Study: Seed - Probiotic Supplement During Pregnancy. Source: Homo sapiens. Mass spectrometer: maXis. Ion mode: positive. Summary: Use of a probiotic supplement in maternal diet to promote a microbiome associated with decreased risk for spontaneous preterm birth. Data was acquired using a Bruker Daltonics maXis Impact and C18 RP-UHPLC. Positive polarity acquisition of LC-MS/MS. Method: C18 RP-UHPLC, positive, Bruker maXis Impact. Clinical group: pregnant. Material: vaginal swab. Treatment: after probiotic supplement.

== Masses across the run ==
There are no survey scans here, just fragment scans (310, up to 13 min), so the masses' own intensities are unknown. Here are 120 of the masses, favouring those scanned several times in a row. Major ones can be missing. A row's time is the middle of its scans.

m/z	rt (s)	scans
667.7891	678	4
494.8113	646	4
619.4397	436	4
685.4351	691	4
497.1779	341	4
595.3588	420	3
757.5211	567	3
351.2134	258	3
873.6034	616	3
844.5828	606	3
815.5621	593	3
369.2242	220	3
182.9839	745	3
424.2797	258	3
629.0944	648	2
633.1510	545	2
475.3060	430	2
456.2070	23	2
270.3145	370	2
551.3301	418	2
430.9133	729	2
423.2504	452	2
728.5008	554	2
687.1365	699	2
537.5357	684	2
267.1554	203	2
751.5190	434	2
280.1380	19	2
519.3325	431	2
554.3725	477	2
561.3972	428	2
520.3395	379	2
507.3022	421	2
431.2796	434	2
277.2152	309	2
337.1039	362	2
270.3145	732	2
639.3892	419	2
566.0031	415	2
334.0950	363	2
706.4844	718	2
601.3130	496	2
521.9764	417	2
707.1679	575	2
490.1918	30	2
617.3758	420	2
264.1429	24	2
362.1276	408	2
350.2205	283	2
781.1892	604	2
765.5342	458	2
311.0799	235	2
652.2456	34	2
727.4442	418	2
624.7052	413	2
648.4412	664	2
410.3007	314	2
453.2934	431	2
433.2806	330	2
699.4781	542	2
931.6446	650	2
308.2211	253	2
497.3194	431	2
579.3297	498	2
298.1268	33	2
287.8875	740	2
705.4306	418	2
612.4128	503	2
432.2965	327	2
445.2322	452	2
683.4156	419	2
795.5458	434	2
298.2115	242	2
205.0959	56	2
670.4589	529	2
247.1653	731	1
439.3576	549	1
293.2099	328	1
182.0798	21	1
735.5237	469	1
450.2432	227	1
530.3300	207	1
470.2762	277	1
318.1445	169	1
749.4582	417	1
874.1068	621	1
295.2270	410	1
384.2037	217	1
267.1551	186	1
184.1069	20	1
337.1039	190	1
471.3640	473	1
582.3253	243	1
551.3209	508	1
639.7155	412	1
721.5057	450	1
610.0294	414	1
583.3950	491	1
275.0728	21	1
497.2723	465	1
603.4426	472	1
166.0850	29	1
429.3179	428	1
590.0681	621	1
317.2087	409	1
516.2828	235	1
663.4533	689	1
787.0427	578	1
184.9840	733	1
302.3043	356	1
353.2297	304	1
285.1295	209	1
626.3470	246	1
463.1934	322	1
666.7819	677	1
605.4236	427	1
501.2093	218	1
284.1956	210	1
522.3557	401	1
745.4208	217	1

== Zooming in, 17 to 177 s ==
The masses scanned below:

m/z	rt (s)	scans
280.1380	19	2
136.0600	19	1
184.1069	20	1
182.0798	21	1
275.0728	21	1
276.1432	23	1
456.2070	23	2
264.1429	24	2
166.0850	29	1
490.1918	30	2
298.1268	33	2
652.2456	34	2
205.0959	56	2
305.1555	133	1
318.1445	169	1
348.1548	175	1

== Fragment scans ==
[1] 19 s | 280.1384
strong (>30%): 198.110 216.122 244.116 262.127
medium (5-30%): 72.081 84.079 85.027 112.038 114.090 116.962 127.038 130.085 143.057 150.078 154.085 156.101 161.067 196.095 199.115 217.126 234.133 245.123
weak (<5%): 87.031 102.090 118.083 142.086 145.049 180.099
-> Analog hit: a known compound | CC(C)(C)C(N)C(=O)OCC(=O)C(O)C(O)C(O)CO | [M+H]+ | delta -14.0157 | -CH2. So [M+H]+ of C11H21NO7. The scaffold is a hypothesis.
Peak assignments:
72.081: C4H10N+
84.079: C5H10N+
85.027: C4H5O2+
102.090: C5H12NO+
114.090: C6H12NO+
118.083: C5H12NO2+
130.085: C6H12NO2+
154.085: C8H12NO2+
156.101: C8H14NO2+
196.095: C10H14NO3+
198.110: C10H16NO3+
216.122: C10H18NO4+
234.133: C10H20NO5+
244.116: C11H18NO5+
262.127: C11H20NO6+

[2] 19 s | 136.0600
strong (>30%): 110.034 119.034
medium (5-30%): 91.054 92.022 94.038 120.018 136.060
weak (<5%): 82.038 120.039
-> The ion is C5H6N5+. Confidence 1.00.
Peak assignments:
82.038: C3H4N3+
92.022: C4H2N3+
94.038: C4H4N3+
119.034: C5H3N4+
136.060: precursor

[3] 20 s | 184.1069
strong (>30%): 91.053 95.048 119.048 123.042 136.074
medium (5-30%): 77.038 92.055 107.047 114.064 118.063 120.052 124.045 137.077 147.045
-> The ion is C8H14N3O2+. Confidence 0.91.
Peak assignments:
77.038: C6H5+
91.053: C7H7+
95.048: C6H7O+
114.064: C4H8N3O+
123.042: C7H7O2+

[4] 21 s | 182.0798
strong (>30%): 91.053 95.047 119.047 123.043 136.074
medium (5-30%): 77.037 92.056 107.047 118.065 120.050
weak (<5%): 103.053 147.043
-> C9H11NO3, seen as [M+H]+. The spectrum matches Tyrosine, NC(Cc1ccc(O)cc1)C(=O)O (MSI level 2). No standard was run, so an isomer is possible.
Peak assignments:
77.037: C6H5+ phenyl
91.053: C7H7+ benzyl/tropylium
95.047: C6H7O+ (piece *c1ccc(O)cc1)
107.047: C7H7O+ hydroxybenzyl
119.047: C8H7O+
123.043: C7H7O2+
136.074: C8H10NO+ tyrosine immonium
147.043: C9H7O2+

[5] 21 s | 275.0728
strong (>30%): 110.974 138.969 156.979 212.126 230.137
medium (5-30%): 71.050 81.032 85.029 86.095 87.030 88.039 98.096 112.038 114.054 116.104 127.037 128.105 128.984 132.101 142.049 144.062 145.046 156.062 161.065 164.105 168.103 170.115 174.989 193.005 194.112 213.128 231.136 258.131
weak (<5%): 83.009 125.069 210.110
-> Small ions: 88.039 C3H6NO2+, 85.029 C4H5O2+.

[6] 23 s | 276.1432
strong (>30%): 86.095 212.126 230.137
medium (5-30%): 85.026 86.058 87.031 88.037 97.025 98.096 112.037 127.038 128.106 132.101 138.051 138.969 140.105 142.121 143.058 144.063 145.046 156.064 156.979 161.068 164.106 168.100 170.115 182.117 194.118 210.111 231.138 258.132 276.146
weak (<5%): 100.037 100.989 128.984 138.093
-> The ion is C12H22NO6+. Confidence 1.00.
Peak assignments:
85.026: C4H5O2+
86.058: C4H8NO+
86.095: C5H12N+
88.037: C3H6NO2+
98.096: C6H12N+
100.037: C4H6NO2+
112.037: C5H6NO2+
127.038: C6H7O3+
128.106: C7H14NO+
132.101: C6H14NO2+
140.105: C8H14NO+
142.121: C8H16NO+
156.064: C7H10NO3+
164.106: C10H14NO+
168.100: C9H14NO2+
170.115: C9H16NO2+
182.117: C10H16NO2+
194.118: C11H16NO2+
210.111: C11H16NO3+
212.126: C11H18NO3+
230.137: C11H20NO4+
258.132: C12H20NO5+

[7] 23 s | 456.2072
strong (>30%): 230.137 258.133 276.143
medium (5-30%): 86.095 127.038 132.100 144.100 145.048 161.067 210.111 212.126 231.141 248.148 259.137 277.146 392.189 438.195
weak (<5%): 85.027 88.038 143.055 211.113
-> Ion C18H34NO12+, likely [M+H]+ of C18H33NO12; structure open. Confidence 0.98.
Peak assignments:
85.027: C4H5O2+
86.095: C5H12N+
88.038: C3H6NO2+
127.038: C6H7O3+
132.100: C6H14NO2+
144.100: C7H14NO2+
145.048: C6H9O4+
210.111: C11H16NO3+
212.126: C11H18NO3+
230.137: C11H20NO4+
248.148: C11H22NO5+
258.133: C12H20NO5+
276.143: C12H22NO6+
392.189: C17H30NO9+
438.195: C18H32NO11+
Chance of each structure for C18H33NO12 [M+H]+:
23% CC(C)CC(NCC1(O)OCC(O)C(OC2OC(CO)C(O)C(O)C2O)C1O)C(=O)O
13% CC(C)CC(NCC1(O)OC(CO)C(OC2OC(CO)C(O)C(O)C2O)C1O)C(=O)O
64% not listed

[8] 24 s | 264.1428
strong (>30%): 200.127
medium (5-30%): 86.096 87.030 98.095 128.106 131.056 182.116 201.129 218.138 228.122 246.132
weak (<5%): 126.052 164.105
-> Ion C11H22NO6+, likely [M+H]+ of C11H21NO6; structure open. Confidence 0.99.
Peak assignments:
86.096: C5H12N+
98.095: C6H12N+
126.052: C6H8NO2+
128.106: C7H14NO+
164.105: C10H14NO+
182.116: C10H16NO2+
200.127: C10H18NO3+
218.138: C10H20NO4+
228.122: C11H18NO4+
246.132: C11H20NO5+
Chance of each structure for C11H21NO6 [M+H]+:
19% CC(C)CC(NCC(=O)C(O)C(O)CO)C(=O)O
16% CC(C)CC(NCC1(O)OCC(O)C1O)C(=O)O (in silico)
65% not listed

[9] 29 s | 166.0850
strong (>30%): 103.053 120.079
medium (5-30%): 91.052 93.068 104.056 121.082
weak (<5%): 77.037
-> The ion is C9H12NO2+. Confidence 0.92.
Peak assignments:
77.037: C6H5+
91.052: C7H7+
93.068: C7H9+
103.053: C8H7+
120.079: C8H10N+

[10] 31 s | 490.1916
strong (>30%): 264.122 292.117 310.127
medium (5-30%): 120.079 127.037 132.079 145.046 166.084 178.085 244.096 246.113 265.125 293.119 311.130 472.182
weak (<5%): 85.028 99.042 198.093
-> Ion C21H32NO12+, likely [M+H]+ of C21H31NO12; structure open. Confidence 0.99.
Peak assignments:
85.028: C4H5O2+
99.042: C5H7O2+
120.079: C8H10N+
127.037: C6H7O3+
132.079: C9H10N+
145.046: C6H9O4+
166.084: C9H12NO2+
178.085: C10H12NO2+
244.096: C14H14NO3+
264.122: C14H18NO4+
292.117: C15H18NO5+
310.127: C15H20NO6+
472.182: C21H30NO11+
Chance of each structure for C21H31NO12 [M+H]+:
24% O=C(O)C(Cc1ccccc1)NCC1(O)OCC(O)C(OC2OC(CO)C(O)C(O)C2O)C1O
6% O=C(O)C(Cc1ccccc1)NCC1(O)OC(CO)C(OC2OC(CO)C(O)C(O)C2O)C1O (in silico)
70% not listed

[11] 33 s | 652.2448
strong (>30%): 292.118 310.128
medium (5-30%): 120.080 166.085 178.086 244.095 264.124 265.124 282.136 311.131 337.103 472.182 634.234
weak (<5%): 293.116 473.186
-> Ion C27H42NO17+, likely [M+H]+ of C27H41NO17; structure open. Confidence 0.99.
Peak assignments:
120.080: C8H10N+
166.085: C9H12NO2+
178.086: C10H12NO2+
244.095: C14H14NO3+
265.124: C11H21O7+
292.118: C15H18NO5+
293.116: C19H17O3+
310.128: C15H20NO6+
337.103: C20H17O5+
472.182: C21H30NO11+
634.234: C27H40NO16+

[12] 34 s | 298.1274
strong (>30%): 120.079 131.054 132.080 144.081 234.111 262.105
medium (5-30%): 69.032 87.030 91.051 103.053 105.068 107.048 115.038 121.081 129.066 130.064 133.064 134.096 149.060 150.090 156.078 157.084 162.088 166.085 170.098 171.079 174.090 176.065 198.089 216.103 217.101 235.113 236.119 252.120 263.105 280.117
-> Ion C14H20NO6+, likely [M+H]+ of C14H19NO6; structure open. Confidence 0.98. Likely class: Carboxylic acids and derivatives.
Peak assignments:
69.032: C4H5O+
103.053: C8H7+
105.068: C8H9+
107.048: C7H7O+
115.038: C5H7O3+
120.079: C8H10N+
130.064: C9H8N+
132.080: C9H10N+
133.064: C9H9O+
134.096: C9H12N+
144.081: C10H10N+
150.090: C9H12NO+
156.078: C11H10N+
166.085: C9H12NO2+
171.079: C12H11O+
174.090: C11H12NO+
198.089: C13H12NO+
234.111: C13H16NO3+
252.120: C13H18NO4+
262.105: C14H16NO4+
280.117: C14H18NO5+
Chance of each structure for C14H19NO6 [M+H]+:
28% O=C(O)C(Cc1ccccc1)NCC1(O)OCC(O)C1O
5% O=CC(NC(Cc1ccccc1)C(=O)O)C(O)C(O)CO (in silico)
3% O=C(O)C(Cc1ccccc1)N=CC(O)C(O)C(O)CO (in silico)
64% not listed

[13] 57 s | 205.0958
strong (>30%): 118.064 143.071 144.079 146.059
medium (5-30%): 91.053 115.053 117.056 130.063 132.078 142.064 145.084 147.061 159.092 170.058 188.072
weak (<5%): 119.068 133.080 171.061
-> C11H12N2O2, seen as [M+H]+. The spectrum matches Tryptophan, NC(Cc1c[nH]c2ccccc12)C(=O)O (MSI level 2).
Peak assignments:
91.053: C7H7+
115.053: C9H7+
118.064: C8H8N+ (piece *c1c[nH]c2ccccc12)
130.063: C9H8N+ indolylmethyl (quinolinium)
132.078: C9H10N+ (piece *Cc1c[nH]c2ccccc12)
142.064: C10H8N+
144.079: C10H10N+
146.059: C9H8NO+
159.092: C10H11N2+ tryptophan immonium
170.058: C11H8NO+

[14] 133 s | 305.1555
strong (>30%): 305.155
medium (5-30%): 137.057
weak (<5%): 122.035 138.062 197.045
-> [M+Na]+ of C12H26O7; best candidate, uncertain: Hexaethylene glycol, OCCOCCOCCOCCOCCOCCO. Another ion of the same compound would help confirm this. Confidence 0.63.

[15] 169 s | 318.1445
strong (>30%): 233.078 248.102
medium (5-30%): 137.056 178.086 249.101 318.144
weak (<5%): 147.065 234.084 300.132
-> Ion C16H20N3O4+, likely [M+H]+ of C16H19N3O4; structure open. Confidence 0.97.
Peak assignments:
147.065: C6H11O4+
178.086: C10H12NO2+
233.078: C13H13O4+
248.102: C12H14N3O3+
300.132: C16H18N3O3+
318.144: precursor

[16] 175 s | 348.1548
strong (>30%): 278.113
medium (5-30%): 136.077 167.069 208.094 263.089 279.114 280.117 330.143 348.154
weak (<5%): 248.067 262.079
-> Tentative composition C17H22N3O5+. Confidence 0.67.
Peak assignments:
167.069: C9H11O3+
208.094: C11H14NO3+
262.079: C12H12N3O4+
263.089: C14H15O5+
278.113: C13H16N3O4+
330.143: C17H20N3O4+
348.154: precursor

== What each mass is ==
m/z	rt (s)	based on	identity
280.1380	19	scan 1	probably C11H21NO7 [M+H]+
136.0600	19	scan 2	C5H6N5+
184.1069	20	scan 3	C8H14N3O2+
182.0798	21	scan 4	putatively Tyrosine, C9H11NO3 [M+H]+
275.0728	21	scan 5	no label
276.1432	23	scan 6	C12H22NO6+
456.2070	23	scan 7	probably C18H33NO12 [M+H]+
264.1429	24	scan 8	probably C11H21NO6 [M+H]+
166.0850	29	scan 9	C9H12NO2+
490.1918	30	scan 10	probably C21H31NO12 [M+H]+
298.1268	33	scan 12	probably C14H19NO6 [M+H]+
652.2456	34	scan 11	probably C27H41NO17 [M+H]+
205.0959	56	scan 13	putatively Tryptophan, C11H12N2O2 [M+H]+
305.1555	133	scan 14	tentatively Hexaethylene glycol, C12H26O7 [M+Na]+, usually a lab contaminant
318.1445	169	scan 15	probably C16H19N3O4 [M+H]+
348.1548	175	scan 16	tentatively C17H22N3O5+